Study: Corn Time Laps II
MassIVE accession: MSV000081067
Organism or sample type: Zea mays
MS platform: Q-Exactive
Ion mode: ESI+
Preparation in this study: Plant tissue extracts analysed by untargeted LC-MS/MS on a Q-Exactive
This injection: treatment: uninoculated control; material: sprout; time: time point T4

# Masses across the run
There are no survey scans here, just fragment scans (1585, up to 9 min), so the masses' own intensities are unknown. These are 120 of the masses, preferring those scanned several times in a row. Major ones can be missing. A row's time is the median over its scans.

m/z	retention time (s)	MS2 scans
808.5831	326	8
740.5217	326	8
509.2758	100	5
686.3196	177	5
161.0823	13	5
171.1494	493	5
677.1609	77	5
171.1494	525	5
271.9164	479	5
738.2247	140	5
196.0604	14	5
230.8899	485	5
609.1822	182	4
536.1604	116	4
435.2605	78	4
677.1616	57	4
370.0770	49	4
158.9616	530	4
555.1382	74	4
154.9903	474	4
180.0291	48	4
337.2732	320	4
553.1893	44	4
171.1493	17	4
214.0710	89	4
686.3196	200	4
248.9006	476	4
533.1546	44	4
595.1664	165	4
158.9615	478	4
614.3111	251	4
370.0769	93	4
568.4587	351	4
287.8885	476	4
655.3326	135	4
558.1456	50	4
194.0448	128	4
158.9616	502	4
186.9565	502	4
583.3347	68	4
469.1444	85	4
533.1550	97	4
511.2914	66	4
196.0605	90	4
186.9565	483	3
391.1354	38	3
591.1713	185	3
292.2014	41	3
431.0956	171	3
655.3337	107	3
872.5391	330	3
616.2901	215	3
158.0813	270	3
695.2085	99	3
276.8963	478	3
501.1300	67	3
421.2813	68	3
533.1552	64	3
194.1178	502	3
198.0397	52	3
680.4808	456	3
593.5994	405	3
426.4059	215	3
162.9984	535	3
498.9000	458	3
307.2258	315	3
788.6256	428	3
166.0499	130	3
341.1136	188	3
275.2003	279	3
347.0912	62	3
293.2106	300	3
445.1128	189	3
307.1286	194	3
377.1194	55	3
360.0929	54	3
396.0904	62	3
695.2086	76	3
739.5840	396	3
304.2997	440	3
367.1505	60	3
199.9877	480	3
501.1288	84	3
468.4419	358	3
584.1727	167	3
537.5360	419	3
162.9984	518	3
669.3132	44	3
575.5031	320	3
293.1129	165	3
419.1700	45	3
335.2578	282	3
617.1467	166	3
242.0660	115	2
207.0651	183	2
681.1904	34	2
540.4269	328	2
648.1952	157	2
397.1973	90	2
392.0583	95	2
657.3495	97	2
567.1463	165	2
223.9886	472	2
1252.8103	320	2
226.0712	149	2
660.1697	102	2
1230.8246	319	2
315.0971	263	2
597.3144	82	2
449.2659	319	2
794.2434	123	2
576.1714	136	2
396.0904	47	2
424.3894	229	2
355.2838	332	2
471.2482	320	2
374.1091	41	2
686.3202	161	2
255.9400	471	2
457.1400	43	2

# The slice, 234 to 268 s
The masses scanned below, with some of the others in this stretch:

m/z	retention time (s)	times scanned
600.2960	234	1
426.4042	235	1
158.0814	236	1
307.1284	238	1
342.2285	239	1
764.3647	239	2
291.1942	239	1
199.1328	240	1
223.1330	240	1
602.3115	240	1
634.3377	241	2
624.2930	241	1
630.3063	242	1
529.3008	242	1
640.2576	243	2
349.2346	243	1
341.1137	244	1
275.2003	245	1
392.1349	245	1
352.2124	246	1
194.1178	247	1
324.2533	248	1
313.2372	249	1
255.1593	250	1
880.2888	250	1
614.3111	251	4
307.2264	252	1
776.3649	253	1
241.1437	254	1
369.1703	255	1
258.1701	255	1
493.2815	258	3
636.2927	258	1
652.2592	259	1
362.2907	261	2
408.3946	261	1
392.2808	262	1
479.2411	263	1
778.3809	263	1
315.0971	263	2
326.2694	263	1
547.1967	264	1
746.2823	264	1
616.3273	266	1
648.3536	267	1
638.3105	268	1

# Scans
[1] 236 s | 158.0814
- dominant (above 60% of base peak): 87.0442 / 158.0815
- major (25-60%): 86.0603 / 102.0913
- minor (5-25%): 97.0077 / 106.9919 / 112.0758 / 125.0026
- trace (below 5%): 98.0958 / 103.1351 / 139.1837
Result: Best ion formula, uncertain: C7H12NO3+. (p = 0.76).
Peaks: 86.0603 C4H8NO+ loss of C3H4O2; 87.0442 C4H7O2+ loss of C3H5NO; 102.0913 C5H12NO+ loss of C2O2; 112.0758 C6H10NO+ loss of CH2O2; 158.0815 precursor

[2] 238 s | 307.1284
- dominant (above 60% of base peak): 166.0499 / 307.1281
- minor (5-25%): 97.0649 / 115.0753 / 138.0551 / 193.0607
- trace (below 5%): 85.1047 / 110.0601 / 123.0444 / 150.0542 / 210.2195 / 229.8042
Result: Formula candidates: C15H19N2O5+ 0.85. Top candidate: [M+H]+ of C15H18N2O5. If C15H19N2O5+: fragment formulas: 193.0607 C9H9N2O3+, 166.0499 C8H8NO3+, 138.0551 C7H8NO2+, 115.0753 C6H11O2+, 97.0649 C6H9O+.

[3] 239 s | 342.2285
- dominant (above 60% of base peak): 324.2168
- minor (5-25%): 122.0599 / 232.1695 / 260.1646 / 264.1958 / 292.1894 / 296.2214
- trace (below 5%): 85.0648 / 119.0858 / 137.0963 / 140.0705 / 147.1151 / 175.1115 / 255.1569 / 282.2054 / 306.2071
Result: Best ion formula, uncertain: C18H32NO5+. A better scan would help confirm this. (p = 0.61).
Peaks: 122.0599 C7H8NO+; 140.0705 C7H10NO2+; 232.1695 C15H22NO+; 260.1646 C16H22NO2+; 264.1958 C16H26NO2+ loss of C2H6O3; 296.2214 C17H30NO3+ loss of CH2O2; 324.2168 C18H30NO4+ loss of H2O

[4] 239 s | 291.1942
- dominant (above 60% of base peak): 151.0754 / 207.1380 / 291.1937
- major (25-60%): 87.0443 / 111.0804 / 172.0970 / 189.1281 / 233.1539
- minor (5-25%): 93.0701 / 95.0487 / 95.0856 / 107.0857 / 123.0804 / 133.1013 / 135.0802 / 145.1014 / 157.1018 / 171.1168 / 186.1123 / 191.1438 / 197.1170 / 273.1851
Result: Formula candidates: C18H27O3+ 0.78. If C18H27O3+: fragments: 273.1851 C18H25O2+, 233.1539 C15H21O2+, 207.1380 C13H19O2+, 197.1170 C11H17O3+, 191.1438 C13H19O+, 189.1281 C13H17O+, 171.1168 C13H15+, 157.1018 C12H13+, 151.0754 C9H11O2+, 145.1014 C11H13+, 135.0802 C9H11O+, 133.1013 C10H13+, 123.0804 C8H11O+, 111.0804 C7H11O+, 107.0857 C8H11+, 95.0856 C7H11+, 95.0487 C6H7O+, 93.0701 C7H9+, 87.0443 C4H7O2+.

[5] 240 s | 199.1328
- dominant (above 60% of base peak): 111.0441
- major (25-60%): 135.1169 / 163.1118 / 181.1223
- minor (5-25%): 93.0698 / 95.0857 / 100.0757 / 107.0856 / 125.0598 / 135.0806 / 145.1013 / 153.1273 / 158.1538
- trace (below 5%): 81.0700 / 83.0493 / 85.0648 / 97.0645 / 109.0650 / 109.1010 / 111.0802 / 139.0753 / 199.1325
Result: Composition C11H19O3+; not identified further. (p = 1.00).
Peaks: 85.0648 C5H9O+; 93.0698 C7H9+; 95.0857 C7H11+; 107.0856 C8H11+ loss of C3H8O3; 111.0441 C6H7O2+ loss of C5H12O; 125.0598 C7H9O2+ loss of C4H10O; 135.0806 C9H11O+; 135.1169 C10H15+ loss of CH2O2 + H2O; 145.1013 C11H13+ loss of 3 H2O; 153.1273 C10H17O+ loss of CH2O2; 163.1118 C11H15O+ loss of 2 H2O; 181.1223 C11H17O2+ loss of H2O; 199.1325 precursor

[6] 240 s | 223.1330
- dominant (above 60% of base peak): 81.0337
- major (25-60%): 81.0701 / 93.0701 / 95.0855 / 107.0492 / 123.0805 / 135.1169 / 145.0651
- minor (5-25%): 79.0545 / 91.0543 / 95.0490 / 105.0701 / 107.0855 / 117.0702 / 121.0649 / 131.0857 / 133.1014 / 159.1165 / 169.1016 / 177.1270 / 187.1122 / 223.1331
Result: Composition C13H19O3+; not identified further. (p = 1.00).
Peaks: 79.0545 C6H7+; 81.0337 C5H5O+; 81.0701 C6H9+; 91.0543 C7H7+; 93.0701 C7H9+; 95.0490 C6H7O+; 95.0855 C7H11+; 105.0701 C8H9+; 107.0492 C7H7O+; 107.0855 C8H11+; 117.0702 C9H9+; 121.0649 C8H9O+; 123.0805 C8H11O+; 131.0857 C10H11+ loss of C3H8O3; 133.1014 C10H13+ loss of C3H6O3; 135.1169 C10H15+ loss of C3H4O3; 145.0651 C10H9O+; 159.1165 C12H15+ loss of CH2O2 + H2O; 169.1016 C13H13+ loss of 3 H2O; 177.1270 C12H17O+ loss of CH2O2; 187.1122 C13H15O+ loss of 2 H2O; 223.1331 precursor

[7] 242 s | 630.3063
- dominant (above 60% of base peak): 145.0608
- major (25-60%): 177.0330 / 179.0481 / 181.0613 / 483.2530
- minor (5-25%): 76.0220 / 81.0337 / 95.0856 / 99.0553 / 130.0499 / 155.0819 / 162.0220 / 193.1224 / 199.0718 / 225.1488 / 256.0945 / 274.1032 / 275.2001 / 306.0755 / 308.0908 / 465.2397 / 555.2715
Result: Best ion formula, uncertain: C29H48N3O10S+. A better scan would help confirm this. (p = 0.76).
Peaks: 76.0220 C2H6NS+; 81.0337 C5H5O+; 95.0856 C7H11+; 99.0553 C4H7N2O+; 130.0499 C5H8NO3+; 145.0608 C5H9N2O3+; 155.0819 C7H11N2O2+; 162.0220 C5H8NO3S+; 179.0481 C5H11N2O3S+; 181.0613 C8H9N2O3+; 193.1224 C12H17O2+; 199.0718 C8H11N2O4+; 225.1488 C13H21O3+; 274.1032 C10H16N3O6+; 275.2001 C18H27O2+; 465.2397 C27H33N2O5+; 483.2530 C24H39N2O6S+; 555.2715 C27H43N2O8S+ loss of C2H5NO2

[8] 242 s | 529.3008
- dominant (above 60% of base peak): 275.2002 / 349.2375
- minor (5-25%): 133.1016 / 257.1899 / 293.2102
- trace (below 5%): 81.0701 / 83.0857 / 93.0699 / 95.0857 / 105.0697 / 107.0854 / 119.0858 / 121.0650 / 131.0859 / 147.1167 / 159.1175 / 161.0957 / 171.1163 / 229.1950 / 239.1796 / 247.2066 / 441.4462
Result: Ion C27H45O10+, likely [M+H]+ of C27H44O10; structure open. (p = 0.97). Class: Fatty Acyls.
Candidates for C27H44O10 [M+H]+, with the chance of each: CCC=CCC1C(=O)C=CC1CCCCCCCC(=O)OCC(O)COC1OC(CO)C(O)C(O)C1O: 0.13; not listed: 0.87
Peaks: 81.0701 C6H9+; 105.0697 C8H9+; 131.0859 C10H11+; 133.1016 C10H13+; 147.1167 C11H15+; 159.1175 C12H15+; 257.1899 C18H25O+; 275.2002 C18H27O2+; 293.2102 C18H29O3+; 349.2375 C21H33O4+

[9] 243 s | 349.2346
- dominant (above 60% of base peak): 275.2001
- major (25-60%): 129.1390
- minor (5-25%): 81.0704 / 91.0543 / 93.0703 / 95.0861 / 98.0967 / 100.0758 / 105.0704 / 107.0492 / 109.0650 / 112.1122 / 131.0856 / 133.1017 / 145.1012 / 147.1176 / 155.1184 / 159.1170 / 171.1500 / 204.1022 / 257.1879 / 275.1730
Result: Best ion formula, uncertain: C21H33O4+. (p = 0.80).
Peaks: 81.0704 C6H9+; 91.0543 C7H7+; 93.0703 C7H9+; 95.0861 C7H11+; 105.0704 C8H9+; 107.0492 C7H7O+; 109.0650 C7H9O+; 131.0856 C10H11+; 133.1017 C10H13+; 145.1012 C11H13+; 147.1176 C11H15+; 159.1170 C12H15+; 275.2001 C18H27O2+ loss of C3H6O2

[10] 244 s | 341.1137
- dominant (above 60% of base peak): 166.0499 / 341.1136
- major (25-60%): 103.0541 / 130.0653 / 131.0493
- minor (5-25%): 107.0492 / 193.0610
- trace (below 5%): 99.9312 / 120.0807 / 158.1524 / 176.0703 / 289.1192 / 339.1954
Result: Best ion formula, uncertain: C18H17N2O5+. (p = 0.66).
Peaks: 103.0541 C8H7+; 107.0492 C7H7O+; 130.0653 C9H8N+; 131.0493 C9H7O+; 166.0499 C8H8NO3+; 176.0703 C10H10NO2+; 193.0610 C9H9N2O3+; 341.1136 precursor

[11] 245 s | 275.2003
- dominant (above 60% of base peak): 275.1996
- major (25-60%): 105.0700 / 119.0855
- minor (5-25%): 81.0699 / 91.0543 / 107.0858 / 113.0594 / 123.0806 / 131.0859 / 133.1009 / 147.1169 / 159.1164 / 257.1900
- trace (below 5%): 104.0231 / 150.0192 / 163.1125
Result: Composition C18H27O2+; not identified further. (p = 1.00). Class: Fatty Acyls.
Peaks: 81.0699 C6H9+; 91.0543 C7H7+; 105.0700 C8H9+; 107.0858 C8H11+; 113.0594 C6H9O2+; 119.0855 C9H11+; 123.0806 C8H11O+; 131.0859 C10H11+; 133.1009 C10H13+; 147.1169 C11H15+; 159.1164 C12H15+; 163.1125 C11H15O+; 257.1900 C18H25O+ loss of H2O; 275.1996 precursor

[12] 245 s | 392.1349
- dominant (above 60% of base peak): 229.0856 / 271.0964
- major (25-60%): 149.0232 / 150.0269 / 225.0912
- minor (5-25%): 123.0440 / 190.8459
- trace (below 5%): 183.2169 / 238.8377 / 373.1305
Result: Best ion formula, uncertain: C19H22NO8+. (p = 0.71).
Peaks: 123.0440 C7H7O2+; 149.0232 C8H5O3+; 225.0912 C15H13O2+; 229.0856 C14H13O3+; 271.0964 C16H15O4+

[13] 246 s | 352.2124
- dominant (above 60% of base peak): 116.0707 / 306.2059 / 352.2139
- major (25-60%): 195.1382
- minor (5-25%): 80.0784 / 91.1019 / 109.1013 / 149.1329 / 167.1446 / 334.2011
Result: Ion C19H30NO5+, likely [M+H]+ of C19H29NO5; structure open. (p = 0.94). Class: Carboxylic acids and derivatives.
Peaks: 109.1013 C8H13+; 116.0707 C5H10NO2+; 149.1329 C11H17+; 195.1382 C12H19O2+; 306.2059 C18H28NO3+ loss of CH2O2; 334.2011 C19H28NO4+ loss of H2O; 352.2139 precursor

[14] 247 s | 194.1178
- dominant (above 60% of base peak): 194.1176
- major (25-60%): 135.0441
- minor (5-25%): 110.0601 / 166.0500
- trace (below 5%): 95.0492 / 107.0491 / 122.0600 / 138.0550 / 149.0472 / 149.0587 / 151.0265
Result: Composition C11H16NO2+; not identified further. (p = 1.00).
Peaks: 95.0492 C6H7O+ loss of C5H9NO; 107.0491 C7H7O+ loss of C4H9NO; 110.0601 C6H8NO+ loss of C5H8O; 135.0441 C8H7O2+ loss of C3H9N; 194.1176 precursor

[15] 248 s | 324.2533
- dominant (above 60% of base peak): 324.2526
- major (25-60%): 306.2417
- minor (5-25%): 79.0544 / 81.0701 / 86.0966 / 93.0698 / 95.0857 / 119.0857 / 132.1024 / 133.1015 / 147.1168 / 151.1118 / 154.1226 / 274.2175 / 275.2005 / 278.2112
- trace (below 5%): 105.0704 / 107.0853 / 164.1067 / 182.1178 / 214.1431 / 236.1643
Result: Composition C19H34NO3+; not identified further. (p = 0.98).
Peaks: 79.0544 C6H7+; 81.0701 C6H9+; 86.0966 C5H12N+; 93.0698 C7H9+; 95.0857 C7H11+; 105.0704 C8H9+; 107.0853 C8H11+; 119.0857 C9H11+; 132.1024 C6H14NO2+; 133.1015 C10H13+; 147.1168 C11H15+; 151.1118 C10H15O+; 154.1226 C9H16NO+; 164.1067 C10H14NO+; 182.1178 C10H16NO2+; 214.1431 C11H20NO3+; 236.1643 C14H22NO2+ loss of C5H12O; 274.2175 C18H28NO+; 275.2005 C18H27O2+; 278.2112 C17H28NO2+ loss of C2H6O; 306.2417 C19H32NO2+ loss of H2O; 324.2526 precursor

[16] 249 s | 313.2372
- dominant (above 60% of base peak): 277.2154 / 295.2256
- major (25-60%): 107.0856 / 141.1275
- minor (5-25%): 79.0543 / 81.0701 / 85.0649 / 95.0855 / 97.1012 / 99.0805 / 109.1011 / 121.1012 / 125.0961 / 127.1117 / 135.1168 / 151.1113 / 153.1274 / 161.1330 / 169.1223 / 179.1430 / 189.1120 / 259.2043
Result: Composition C18H33O4+; not identified further. (p = 1.00).
Peaks: 79.0543 C6H7+; 81.0701 C6H9+; 85.0649 C5H9O+; 95.0855 C7H11+; 97.1012 C7H13+; 99.0805 C6H11O+; 107.0856 C8H11+; 109.1011 C8H13+; 121.1012 C9H13+; 125.0961 C8H13O+; 127.1117 C8H15O+; 135.1168 C10H15+; 141.1275 C9H17O+; 151.1113 C10H15O+; 153.1274 C10H17O+; 161.1330 C12H17+; 169.1223 C10H17O2+; 179.1430 C12H19O+; 189.1120 C9H17O4+; 277.2154 C18H29O2+ loss of 2 H2O; 295.2256 C18H31O3+ loss of H2O

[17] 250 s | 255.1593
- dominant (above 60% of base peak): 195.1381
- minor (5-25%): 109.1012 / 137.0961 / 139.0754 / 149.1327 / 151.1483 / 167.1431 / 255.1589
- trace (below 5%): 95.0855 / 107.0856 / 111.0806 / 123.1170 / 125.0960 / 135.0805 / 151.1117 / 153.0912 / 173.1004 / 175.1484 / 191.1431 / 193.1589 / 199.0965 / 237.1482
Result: Composition C14H23O4+; not identified further. (p = 0.99).
Peaks: 109.1012 C8H13+; 137.0961 C9H13O+; 139.0754 C8H11O2+; 149.1327 C11H17+; 151.1483 C11H19+; 167.1431 C11H19O+ loss of C3H4O3; 195.1381 C12H19O2+ loss of C2H4O2; 255.1589 precursor

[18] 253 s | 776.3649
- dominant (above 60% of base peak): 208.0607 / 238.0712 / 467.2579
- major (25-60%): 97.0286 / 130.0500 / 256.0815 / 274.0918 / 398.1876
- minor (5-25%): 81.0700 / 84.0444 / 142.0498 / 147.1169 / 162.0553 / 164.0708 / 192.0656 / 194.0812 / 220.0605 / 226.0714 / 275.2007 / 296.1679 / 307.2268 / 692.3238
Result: Low-mass fragments fit 147.1169 C11H15+, 142.0498 C6H8NO3+, 130.0500 C5H8NO3+, 97.0286 C5H5O2+, 84.0444 C4H6NO+, 81.0700 C6H9+.

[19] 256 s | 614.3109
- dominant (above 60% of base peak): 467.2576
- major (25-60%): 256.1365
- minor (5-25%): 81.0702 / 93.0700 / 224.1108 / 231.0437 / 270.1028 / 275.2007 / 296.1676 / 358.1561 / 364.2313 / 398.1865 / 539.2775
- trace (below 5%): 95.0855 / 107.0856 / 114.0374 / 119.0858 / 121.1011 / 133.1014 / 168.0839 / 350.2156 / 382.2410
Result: Best ion formula, uncertain: C29H48N3O9S+. (p = 0.72). Class: Carboxylic acids and derivatives. A better scan would help confirm this.
Peaks: 81.0702 C6H9+; 93.0700 C7H9+; 95.0855 C7H11+; 168.0839 C9H14NS+; 224.1108 C12H18NOS+; 256.1365 C13H22NO2S+; 270.1028 C18H12N3+; 275.2007 C18H27O2+; 296.1676 C16H26NO2S+; 358.1561 C16H26N2O5S+•; 364.2313 C21H34NO2S+; 382.2410 C21H36NO3S+; 467.2576 C24H39N2O5S+; 539.2775 C27H43N2O7S+ loss of C2H5NO2

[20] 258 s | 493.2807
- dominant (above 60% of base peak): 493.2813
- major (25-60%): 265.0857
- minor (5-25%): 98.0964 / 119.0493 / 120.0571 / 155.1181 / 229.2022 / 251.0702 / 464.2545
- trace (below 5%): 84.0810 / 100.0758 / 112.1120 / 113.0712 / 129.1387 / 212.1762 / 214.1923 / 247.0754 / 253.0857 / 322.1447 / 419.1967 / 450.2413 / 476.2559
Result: [M+H]+ of C28H36N4O4; a weak lead is O=C1C2c3cc(ccc3OC2c2ccc(O)cc2)C2CC(O)=NCCCN1CCCCNCCCN2 or something close to it. (p = 0.52). Class: 2-arylbenzofuran flavonoids.
Candidates for C28H36N4O4 [M+H]+, with the chance of each: O=C1C2c3cc(ccc3OC2c2ccc(O)cc2)C2CC(O)=NCCCN1CCCCNCCCN2: 0.35; O=C1CC2NCCCNCCCCN(CCCN1)C(=O)C=Cc1ccc(O)c(c1)Oc1ccc2cc1: 0.12; O=C1CC2NCCCNCCCCN(CCCN1)C(=O)C1c3c(cccc32)OC1c1ccc(O)cc1: 0.11; O=C1CC2NCCCCNCCCN(CCCN1)C(=O)C1c3cc2ccc3OC1c1ccc(O)cc1: 0.06; not listed: 0.36
Peaks: 84.0810 C5H10N+; 98.0964 C6H12N+; 100.0758 C5H10NO+; 112.1120 C7H14N+; 113.0712 C5H9N2O+; 119.0493 C8H7O+; 120.0571 C8H8O+•; 129.1387 C7H17N2+; 155.1181 C8H15N2O+; 212.1762 C11H22N3O+; 214.1923 C11H24N3O+; 229.2022 C11H25N4O+; 251.0702 C16H11O3+; 253.0857 C16H13O3+; 265.0857 C17H13O3+; 322.1447 C20H20NO3+; 419.1967 C25H27N2O4+ loss of C3H10N2; 464.2545 C27H34N3O4+ loss of CH3N; 476.2559 C28H34N3O4+ loss of NH3; 493.2813 precursor

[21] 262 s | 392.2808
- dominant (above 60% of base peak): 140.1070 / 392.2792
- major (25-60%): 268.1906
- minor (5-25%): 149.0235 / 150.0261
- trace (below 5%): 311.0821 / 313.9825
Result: Low-mass fragments fit 140.1070 C8H14NO+. Formula candidates: C23H38NO4+ 0.30.

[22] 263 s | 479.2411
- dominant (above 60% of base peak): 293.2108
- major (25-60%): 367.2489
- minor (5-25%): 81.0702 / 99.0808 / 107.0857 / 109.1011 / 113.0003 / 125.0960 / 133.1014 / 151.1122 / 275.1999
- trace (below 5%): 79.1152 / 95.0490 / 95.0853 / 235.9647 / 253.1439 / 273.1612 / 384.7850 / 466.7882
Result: Formula candidates: C22H40O9P+ 0.71; C27H36NaO6+ 0.20. Top candidate: [M+H]+ of C22H39O9P. If C22H40O9P+: peaks explained: 367.2489 C21H35O5+, 293.2108 C18H29O3+, 275.1999 C18H27O2+, 253.1439 C14H21O4+, 151.1122 C10H15O+, 133.1014 C10H13+, 125.0960 C8H13O+, 113.0003 CH6O4P+, 109.1011 C8H13+, 107.0857 C8H11+, 99.0808 C6H11O+, 95.0853 C7H11+, 95.0490 C6H7O+, 81.0702 C6H9+.

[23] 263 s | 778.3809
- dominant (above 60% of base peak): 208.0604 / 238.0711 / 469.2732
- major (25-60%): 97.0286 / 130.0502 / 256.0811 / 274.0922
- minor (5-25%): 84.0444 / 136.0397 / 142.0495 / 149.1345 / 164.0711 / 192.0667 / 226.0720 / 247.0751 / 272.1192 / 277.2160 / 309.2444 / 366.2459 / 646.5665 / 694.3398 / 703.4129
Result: Low-mass fragments fit 142.0495 C6H8NO3+, 130.0502 C5H8NO3+, 97.0286 C5H5O2+, 84.0444 C4H6NO+.

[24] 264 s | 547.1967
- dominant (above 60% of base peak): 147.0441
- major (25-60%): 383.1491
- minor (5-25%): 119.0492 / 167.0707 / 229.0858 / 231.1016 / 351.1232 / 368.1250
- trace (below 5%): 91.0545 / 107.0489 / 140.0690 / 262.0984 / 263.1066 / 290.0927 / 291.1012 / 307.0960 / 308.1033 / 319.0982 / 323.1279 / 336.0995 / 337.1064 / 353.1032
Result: Ion C31H31O9+, likely [M+H]+ of C31H30O9; structure open. (p = 0.74).
Peaks: 91.0545 C7H7+; 107.0489 C7H7O+; 119.0492 C8H7O+; 147.0441 C9H7O2+; 167.0707 C9H11O3+; 229.0858 C14H13O3+; 231.1016 C14H15O3+; 291.1012 C19H15O3+; 351.1232 C21H19O5+; 383.1491 C22H23O6+

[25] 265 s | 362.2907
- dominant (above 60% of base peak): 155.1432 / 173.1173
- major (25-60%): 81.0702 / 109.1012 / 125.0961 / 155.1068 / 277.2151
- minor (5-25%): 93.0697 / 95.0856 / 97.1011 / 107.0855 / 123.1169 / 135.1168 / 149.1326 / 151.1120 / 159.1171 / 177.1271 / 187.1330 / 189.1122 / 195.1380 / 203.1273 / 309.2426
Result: A weak lead: FA 19:1;O3, C19H36O5, [M+NH4]+. (p = 0.68).
Peaks: 81.0702 C6H9+; 93.0697 C7H9+; 95.0856 C7H11+; 97.1011 C7H13+; 107.0855 C8H11+; 109.1012 C8H13+; 123.1169 C9H15+; 125.0961 C8H13O+; 135.1168 C10H15+; 149.1326 C11H17+; 151.1120 C10H15O+; 155.1068 C9H15O2+; 155.1432 C10H19O+; 159.1171 C12H15+; 173.1173 C9H17O3+; 177.1271 C12H17O+; 187.1330 C10H19O3+; 189.1122 C9H17O4+; 195.1380 C12H19O2+; 203.1273 C10H19O4+; 277.2151 C18H29O2+; 309.2426 C19H33O3+ loss of 2 H2O + NH3

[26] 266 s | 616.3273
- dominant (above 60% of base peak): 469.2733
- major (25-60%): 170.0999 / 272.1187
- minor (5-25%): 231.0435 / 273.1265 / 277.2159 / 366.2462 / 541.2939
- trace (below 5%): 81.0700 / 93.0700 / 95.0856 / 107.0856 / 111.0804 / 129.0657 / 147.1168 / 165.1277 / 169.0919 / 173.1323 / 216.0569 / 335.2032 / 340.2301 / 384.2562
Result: Best ion formula, uncertain: C29H50N3O9S+. A better scan would help confirm this. (p = 0.69).
Peaks: 81.0700 C6H9+; 95.0856 C7H11+; 165.1277 C11H17O+; 170.0999 C9H16NS+; 272.1187 C18H14N3+; 277.2159 C18H29O2+; 366.2462 C21H36NO2S+; 384.2562 C21H38NO3S+; 469.2733 C24H41N2O5S+; 541.2939 C27H45N2O7S+ loss of C2H5NO2

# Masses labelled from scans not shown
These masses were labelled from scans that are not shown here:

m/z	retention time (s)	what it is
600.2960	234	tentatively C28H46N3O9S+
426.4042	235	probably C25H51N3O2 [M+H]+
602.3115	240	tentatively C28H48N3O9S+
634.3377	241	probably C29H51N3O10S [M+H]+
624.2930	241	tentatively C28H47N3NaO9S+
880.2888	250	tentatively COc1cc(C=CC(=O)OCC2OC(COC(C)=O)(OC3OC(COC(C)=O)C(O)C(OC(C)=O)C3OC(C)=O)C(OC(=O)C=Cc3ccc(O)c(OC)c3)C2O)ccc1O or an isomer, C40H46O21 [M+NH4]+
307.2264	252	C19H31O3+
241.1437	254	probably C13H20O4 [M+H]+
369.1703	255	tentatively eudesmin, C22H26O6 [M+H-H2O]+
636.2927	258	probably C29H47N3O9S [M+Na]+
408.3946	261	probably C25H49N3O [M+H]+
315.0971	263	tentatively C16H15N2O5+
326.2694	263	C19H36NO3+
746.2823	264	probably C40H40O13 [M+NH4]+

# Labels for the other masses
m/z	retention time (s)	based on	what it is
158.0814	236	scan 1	tentatively C7H12NO3+
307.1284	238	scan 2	unlabelled
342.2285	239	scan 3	tentatively C18H32NO5+
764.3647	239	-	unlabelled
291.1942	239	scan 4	unlabelled
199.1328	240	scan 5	C11H19O3+
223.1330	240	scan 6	C13H19O3+
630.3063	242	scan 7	tentatively C29H48N3O10S+
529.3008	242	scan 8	probably C27H44O10 [M+H]+
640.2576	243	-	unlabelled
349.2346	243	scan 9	tentatively C21H33O4+
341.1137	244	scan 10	tentatively C18H17N2O5+
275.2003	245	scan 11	C18H27O2+
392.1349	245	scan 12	tentatively C19H22NO8+
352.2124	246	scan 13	probably C19H29NO5 [M+H]+
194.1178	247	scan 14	C11H16NO2+
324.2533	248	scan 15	C19H34NO3+
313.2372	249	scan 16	C18H33O4+
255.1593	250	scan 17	C14H23O4+
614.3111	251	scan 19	tentatively C29H48N3O9S+
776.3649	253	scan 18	unlabelled
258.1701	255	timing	probably [M+NH4]+ of the molecule that gives 241.1437 (C13H20O4)
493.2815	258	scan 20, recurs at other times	tentatively O=C1C2c3cc(ccc3OC2c2ccc(O)cc2)C2CC(O)=NCCCN1CCCCNCCCN2 or an isomer, C28H36N4O4 [M+H]+ (perhaps background, or a peak's tail)
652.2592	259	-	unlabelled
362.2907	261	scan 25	tentatively FA 19:1;O3, C19H36O5 [M+NH4]+
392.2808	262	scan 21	unlabelled
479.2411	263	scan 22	unlabelled
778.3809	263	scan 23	unlabelled
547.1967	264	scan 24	probably C31H30O9 [M+H]+
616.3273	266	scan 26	tentatively C29H50N3O9S+
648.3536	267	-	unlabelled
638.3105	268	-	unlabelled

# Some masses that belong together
- At 254 s, 2 masses probably come from one molecule, C13H20O4: 241.1437 [M+H]+ and 258.1701 [M+NH4]+.